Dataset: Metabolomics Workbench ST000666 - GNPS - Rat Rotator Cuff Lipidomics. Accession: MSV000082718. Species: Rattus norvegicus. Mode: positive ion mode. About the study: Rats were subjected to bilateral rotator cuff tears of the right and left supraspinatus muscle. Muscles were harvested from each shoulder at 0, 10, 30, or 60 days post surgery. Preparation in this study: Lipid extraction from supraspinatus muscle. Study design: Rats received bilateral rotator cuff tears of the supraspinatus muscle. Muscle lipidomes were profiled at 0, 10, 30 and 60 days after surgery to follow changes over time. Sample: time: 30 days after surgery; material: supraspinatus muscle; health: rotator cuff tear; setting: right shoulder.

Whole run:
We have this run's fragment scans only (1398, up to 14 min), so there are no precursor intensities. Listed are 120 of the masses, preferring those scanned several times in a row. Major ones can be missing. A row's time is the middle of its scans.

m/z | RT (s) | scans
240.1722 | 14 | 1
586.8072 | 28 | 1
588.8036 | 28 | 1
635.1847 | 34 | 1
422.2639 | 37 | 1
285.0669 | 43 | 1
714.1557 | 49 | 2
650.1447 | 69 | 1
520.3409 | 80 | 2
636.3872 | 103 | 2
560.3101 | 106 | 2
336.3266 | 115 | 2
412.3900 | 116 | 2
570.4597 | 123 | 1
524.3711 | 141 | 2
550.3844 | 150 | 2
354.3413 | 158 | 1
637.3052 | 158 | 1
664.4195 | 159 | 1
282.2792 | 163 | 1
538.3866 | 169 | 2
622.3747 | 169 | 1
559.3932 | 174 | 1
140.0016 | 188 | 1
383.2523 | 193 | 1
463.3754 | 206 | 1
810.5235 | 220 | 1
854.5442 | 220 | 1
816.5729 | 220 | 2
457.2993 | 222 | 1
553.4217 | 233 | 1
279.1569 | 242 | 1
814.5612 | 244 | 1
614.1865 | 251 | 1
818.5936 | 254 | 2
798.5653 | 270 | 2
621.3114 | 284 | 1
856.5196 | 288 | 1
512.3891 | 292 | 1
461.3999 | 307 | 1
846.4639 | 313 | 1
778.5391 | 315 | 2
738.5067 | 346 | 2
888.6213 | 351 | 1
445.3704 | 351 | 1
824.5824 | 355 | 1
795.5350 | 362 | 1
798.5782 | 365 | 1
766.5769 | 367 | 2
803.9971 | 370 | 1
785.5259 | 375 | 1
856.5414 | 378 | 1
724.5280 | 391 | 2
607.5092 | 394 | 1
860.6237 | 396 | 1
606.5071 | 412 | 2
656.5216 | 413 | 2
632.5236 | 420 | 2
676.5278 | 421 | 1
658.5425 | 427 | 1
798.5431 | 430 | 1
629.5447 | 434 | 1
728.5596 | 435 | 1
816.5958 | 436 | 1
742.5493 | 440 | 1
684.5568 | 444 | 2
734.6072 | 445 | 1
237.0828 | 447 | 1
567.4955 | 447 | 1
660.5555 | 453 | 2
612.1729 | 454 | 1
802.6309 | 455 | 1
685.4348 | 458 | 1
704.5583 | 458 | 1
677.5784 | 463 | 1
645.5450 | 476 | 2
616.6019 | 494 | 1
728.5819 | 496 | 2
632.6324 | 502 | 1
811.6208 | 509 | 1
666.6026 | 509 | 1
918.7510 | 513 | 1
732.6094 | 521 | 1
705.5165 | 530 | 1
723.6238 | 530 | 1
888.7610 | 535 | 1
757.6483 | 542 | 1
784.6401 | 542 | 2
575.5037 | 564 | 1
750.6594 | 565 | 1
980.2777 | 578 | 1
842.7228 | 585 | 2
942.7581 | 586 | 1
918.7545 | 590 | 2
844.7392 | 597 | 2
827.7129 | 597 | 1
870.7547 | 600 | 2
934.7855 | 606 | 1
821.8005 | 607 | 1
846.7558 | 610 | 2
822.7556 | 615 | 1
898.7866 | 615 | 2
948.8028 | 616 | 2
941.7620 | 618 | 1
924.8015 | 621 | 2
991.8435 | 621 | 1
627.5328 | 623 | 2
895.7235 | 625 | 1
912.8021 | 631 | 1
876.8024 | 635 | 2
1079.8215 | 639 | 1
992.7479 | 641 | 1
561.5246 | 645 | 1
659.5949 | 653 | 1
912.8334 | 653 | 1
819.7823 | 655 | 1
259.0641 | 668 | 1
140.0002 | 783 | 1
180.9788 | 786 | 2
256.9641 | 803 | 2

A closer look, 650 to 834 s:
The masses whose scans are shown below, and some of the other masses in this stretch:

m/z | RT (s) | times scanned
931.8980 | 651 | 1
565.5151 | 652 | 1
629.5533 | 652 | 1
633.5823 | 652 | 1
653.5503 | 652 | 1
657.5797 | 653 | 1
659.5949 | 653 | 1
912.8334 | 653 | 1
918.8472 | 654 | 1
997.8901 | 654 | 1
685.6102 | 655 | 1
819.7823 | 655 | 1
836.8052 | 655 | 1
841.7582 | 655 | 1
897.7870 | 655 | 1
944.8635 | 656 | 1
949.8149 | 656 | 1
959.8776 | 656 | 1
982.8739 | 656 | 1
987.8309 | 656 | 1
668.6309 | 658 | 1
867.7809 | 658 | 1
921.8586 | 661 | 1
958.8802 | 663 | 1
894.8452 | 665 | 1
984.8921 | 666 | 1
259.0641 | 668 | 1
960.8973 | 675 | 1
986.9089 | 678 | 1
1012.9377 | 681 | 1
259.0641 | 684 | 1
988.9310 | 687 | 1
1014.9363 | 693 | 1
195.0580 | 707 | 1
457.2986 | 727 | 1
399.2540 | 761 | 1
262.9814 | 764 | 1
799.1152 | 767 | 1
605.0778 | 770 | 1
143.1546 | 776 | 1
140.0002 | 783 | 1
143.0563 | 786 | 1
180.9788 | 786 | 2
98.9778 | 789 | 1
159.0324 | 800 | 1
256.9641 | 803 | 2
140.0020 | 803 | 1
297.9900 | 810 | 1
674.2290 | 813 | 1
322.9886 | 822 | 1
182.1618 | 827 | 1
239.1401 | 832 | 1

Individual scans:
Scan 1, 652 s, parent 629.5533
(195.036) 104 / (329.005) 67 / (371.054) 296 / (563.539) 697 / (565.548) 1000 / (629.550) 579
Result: Best ion formula, uncertain: C41H73O4+. A better scan would help confirm this. Some main peaks are unassigned, so the spectrum may be mixed.

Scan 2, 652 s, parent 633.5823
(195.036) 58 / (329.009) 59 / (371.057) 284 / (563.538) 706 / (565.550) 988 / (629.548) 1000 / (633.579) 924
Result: Best ion formula, uncertain: C41H77O4+. A better scan would help confirm this.

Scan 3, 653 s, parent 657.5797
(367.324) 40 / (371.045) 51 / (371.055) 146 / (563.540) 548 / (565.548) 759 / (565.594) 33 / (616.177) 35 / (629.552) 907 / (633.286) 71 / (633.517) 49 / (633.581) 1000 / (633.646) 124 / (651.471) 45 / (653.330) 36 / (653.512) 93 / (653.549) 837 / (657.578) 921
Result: Likely inorganic or metal-containing ion. (p = 0.65)

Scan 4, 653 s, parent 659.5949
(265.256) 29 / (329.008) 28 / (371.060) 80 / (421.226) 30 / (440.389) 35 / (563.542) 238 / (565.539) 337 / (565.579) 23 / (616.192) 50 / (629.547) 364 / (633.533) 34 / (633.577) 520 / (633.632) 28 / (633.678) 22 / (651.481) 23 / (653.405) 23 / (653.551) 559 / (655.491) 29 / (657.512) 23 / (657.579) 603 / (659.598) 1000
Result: Likely inorganic or metal-containing ion. (p = 0.65)

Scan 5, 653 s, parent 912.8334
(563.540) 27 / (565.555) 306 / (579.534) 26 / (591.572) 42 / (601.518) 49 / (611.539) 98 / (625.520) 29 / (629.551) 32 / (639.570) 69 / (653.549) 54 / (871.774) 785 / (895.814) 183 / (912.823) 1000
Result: Best ion formula, uncertain: C59H110NO5+. A better scan would help confirm this.

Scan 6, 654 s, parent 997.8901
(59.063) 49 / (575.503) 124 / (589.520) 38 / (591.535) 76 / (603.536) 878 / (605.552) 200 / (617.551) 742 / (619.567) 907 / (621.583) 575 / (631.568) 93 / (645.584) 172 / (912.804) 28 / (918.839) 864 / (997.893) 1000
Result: Best ion formula, uncertain: C63H117N2O6+. This ion alone may not settle the call. (p = 0.82).
Peak assignments: 997.893: C63H117N2O6+ precursor; 645.584: C42H77O4+; 631.568: C41H75O4+; 621.583: C40H77O4+; 619.567: C40H75O4+; 617.551: C40H73O4+; 605.552: C39H73O4+; 603.536: C39H71O4+; 589.520: C38H69O4+

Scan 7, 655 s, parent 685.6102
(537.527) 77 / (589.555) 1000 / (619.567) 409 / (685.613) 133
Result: Candidate ion formulas, none certain: C40H81N2O6+ 0.36; C45H81O4+ 0.12.

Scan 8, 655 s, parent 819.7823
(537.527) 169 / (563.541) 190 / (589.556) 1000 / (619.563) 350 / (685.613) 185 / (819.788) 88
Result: Best ion formula, uncertain: C53H103O5+.
Peak assignments: 819.788: C53H103O5+ precursor; 589.556: C39H73O3+; 563.541: C37H71O3+; 537.527: C35H69O3+

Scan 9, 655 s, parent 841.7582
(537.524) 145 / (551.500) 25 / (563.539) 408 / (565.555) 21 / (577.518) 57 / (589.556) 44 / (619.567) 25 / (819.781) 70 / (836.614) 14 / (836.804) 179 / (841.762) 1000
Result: Best ion formula, uncertain: C53H102NaO5+.
Peak assignments: 841.762: C53H102NaO5+ precursor; 565.555: C37H73O3+; 551.500: C33H68NaO4+; 537.524: C35H69O3+

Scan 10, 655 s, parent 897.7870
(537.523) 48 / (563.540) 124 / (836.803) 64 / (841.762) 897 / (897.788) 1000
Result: Best ion formula, uncertain: C58H105O6+.
Peak assignments: 897.788: C58H105O6+ precursor; 841.762: C55H101O5+ (C3H4O lost); 563.540: C37H71O3+; 537.523: C35H69O3+

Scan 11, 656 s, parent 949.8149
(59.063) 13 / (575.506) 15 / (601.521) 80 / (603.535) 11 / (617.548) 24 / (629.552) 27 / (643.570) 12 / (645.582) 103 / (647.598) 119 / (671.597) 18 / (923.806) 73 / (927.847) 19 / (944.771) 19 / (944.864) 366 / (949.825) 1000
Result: Best ion formula, uncertain: C60H110NaO6+. This ion alone may not settle the call. (p = 0.71).
Peak assignments: 949.825: C60H110NaO6+ precursor; 601.521: C39H69O4+; 575.506: C37H67O4+

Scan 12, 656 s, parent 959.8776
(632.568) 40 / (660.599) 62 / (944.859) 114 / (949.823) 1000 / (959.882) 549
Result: The ion is C60H115N2O6+. This ion alone may not settle the call. Some main peaks are unassigned, so the spectrum may be mixed.

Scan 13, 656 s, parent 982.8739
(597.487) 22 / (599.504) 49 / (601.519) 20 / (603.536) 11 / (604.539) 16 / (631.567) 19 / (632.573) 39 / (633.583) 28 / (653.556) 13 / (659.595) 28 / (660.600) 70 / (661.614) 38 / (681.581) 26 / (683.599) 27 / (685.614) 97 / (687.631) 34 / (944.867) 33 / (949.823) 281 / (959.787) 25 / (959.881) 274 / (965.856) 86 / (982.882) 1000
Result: Best ion formula, uncertain: C63H116NO6+. A better scan would help confirm this.

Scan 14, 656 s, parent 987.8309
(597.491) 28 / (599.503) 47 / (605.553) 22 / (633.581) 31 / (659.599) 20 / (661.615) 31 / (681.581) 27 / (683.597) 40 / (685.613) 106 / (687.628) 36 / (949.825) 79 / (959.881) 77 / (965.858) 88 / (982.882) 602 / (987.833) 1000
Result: Best ion formula, uncertain: C63H112NaO6+. This ion alone may not settle the call.

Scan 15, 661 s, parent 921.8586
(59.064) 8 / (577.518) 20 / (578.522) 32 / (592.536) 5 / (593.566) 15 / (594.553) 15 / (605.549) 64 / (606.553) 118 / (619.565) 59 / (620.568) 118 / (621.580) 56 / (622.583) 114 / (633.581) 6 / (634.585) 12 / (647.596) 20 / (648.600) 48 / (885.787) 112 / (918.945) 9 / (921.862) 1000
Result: Best ion formula, uncertain: C57H113N2O6+. This ion alone may not settle the call.

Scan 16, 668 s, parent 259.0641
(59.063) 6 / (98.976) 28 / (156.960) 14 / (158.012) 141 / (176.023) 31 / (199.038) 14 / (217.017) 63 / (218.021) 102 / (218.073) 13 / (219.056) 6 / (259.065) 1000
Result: Likely iron adduct ion: FeC13H17NO+. (p = 0.67)

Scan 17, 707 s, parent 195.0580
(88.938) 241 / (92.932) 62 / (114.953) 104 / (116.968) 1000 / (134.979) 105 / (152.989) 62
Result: Likely inorganic or metal-containing ion. (p = 0.80)

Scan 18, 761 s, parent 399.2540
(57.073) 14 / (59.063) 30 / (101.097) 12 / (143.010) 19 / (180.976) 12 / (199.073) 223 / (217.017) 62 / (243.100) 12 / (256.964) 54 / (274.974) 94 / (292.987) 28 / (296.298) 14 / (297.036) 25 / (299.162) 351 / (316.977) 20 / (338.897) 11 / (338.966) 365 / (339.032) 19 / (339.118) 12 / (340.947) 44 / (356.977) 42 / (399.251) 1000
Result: The ion is C18H40O7P+.

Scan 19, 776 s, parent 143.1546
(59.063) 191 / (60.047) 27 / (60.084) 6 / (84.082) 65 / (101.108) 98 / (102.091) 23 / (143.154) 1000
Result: Ion C8H19N2+, likely [M+H]+ of C8H18N2; structure open.

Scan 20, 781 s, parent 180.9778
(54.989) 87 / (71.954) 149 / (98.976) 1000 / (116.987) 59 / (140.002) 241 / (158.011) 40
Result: Likely inorganic or metal-containing ion. (p = 0.80)

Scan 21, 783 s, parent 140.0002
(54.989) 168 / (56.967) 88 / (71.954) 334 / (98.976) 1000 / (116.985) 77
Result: Likely inorganic or metal-containing ion. (p = 0.80)

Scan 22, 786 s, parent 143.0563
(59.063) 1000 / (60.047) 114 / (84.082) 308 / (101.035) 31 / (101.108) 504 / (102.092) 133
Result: Unassigned.

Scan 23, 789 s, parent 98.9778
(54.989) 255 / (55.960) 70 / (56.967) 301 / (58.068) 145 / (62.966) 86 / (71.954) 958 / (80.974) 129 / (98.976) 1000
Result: Likely inorganic or metal-containing ion. (p = 0.80)

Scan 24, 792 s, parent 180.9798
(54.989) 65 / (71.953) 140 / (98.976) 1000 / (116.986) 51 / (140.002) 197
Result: Likely inorganic or metal-containing ion. (p = 0.80)

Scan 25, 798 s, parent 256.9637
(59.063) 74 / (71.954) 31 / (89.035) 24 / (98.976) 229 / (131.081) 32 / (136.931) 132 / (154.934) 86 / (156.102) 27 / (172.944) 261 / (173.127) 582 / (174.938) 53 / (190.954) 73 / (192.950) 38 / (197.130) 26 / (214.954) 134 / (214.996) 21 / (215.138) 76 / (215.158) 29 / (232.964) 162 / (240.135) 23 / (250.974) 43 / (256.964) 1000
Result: Likely inorganic or metal-containing ion. (p = 0.80)

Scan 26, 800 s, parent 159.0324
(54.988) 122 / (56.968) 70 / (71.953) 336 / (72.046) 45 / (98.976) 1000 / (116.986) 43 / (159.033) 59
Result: Likely inorganic or metal-containing ion. (p = 0.80)

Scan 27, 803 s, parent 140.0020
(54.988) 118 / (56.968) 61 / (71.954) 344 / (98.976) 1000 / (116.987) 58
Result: Likely inorganic or metal-containing ion. (p = 0.80)

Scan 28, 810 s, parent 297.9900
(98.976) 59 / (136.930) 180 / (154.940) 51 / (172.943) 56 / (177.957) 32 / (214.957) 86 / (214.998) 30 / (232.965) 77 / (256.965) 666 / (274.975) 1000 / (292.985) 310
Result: Likely inorganic or metal-containing ion. (p = 0.80)

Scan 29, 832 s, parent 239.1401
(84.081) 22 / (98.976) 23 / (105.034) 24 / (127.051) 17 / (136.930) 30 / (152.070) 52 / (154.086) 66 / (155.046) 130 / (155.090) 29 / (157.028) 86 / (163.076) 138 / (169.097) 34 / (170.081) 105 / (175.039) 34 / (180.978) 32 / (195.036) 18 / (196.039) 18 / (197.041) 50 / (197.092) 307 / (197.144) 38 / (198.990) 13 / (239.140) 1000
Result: Mass differences fit C3H6 to 197.092. By mass alone: 84.081 C5H10N+. Candidate ion formulas, none certain: C12H19N2O3+ 0.12.

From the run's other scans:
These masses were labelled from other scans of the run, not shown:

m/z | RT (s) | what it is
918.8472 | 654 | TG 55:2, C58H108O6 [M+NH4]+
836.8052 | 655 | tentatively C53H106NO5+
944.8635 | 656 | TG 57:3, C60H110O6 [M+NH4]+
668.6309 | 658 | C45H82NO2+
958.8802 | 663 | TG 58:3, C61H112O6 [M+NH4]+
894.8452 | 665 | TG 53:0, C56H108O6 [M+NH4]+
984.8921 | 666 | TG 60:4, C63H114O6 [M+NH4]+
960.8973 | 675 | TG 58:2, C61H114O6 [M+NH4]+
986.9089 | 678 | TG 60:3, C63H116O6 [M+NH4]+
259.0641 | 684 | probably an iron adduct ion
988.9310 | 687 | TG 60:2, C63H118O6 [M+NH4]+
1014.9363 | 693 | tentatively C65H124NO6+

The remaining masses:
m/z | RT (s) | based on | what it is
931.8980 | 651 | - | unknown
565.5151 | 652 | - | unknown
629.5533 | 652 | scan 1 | tentatively C41H73O4+ (the spectrum may be mixed)
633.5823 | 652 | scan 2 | tentatively C41H77O4+
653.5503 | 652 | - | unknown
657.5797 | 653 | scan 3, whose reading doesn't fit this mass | unknown
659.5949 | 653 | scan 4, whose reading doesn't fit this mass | unknown
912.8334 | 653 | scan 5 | tentatively C59H110NO5+
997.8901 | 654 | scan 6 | tentatively C63H117N2O6+
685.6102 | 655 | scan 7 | unknown
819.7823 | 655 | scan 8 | tentatively C53H103O5+
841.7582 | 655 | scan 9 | tentatively C53H102NaO5+
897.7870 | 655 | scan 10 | tentatively C58H105O6+
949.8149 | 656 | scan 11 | tentatively C60H110NaO6+
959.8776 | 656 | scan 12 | probably C60H115N2O6+ (the spectrum may be mixed)
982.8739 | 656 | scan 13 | tentatively C63H116NO6+
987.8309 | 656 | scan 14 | tentatively C63H112NaO6+
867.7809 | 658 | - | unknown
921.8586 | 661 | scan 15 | tentatively C57H113N2O6+
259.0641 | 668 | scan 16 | probably an iron adduct ion
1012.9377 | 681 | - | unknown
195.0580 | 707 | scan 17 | probably an inorganic or metal-containing ion
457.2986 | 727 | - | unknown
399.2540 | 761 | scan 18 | probably C18H40O7P+
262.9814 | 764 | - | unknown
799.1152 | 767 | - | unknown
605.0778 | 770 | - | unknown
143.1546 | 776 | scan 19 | probably C8H18N2 [M+H]+
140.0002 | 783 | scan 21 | probably an inorganic or metal-containing ion
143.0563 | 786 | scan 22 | unknown
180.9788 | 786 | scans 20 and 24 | probably an inorganic or metal-containing ion
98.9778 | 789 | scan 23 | probably an inorganic or metal-containing ion
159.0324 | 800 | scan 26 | probably an inorganic or metal-containing ion
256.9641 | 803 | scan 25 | probably an inorganic or metal-containing ion
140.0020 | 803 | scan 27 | probably an inorganic or metal-containing ion
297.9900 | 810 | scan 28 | probably an inorganic or metal-containing ion
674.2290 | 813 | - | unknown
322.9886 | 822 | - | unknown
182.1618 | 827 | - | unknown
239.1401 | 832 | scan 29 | unknown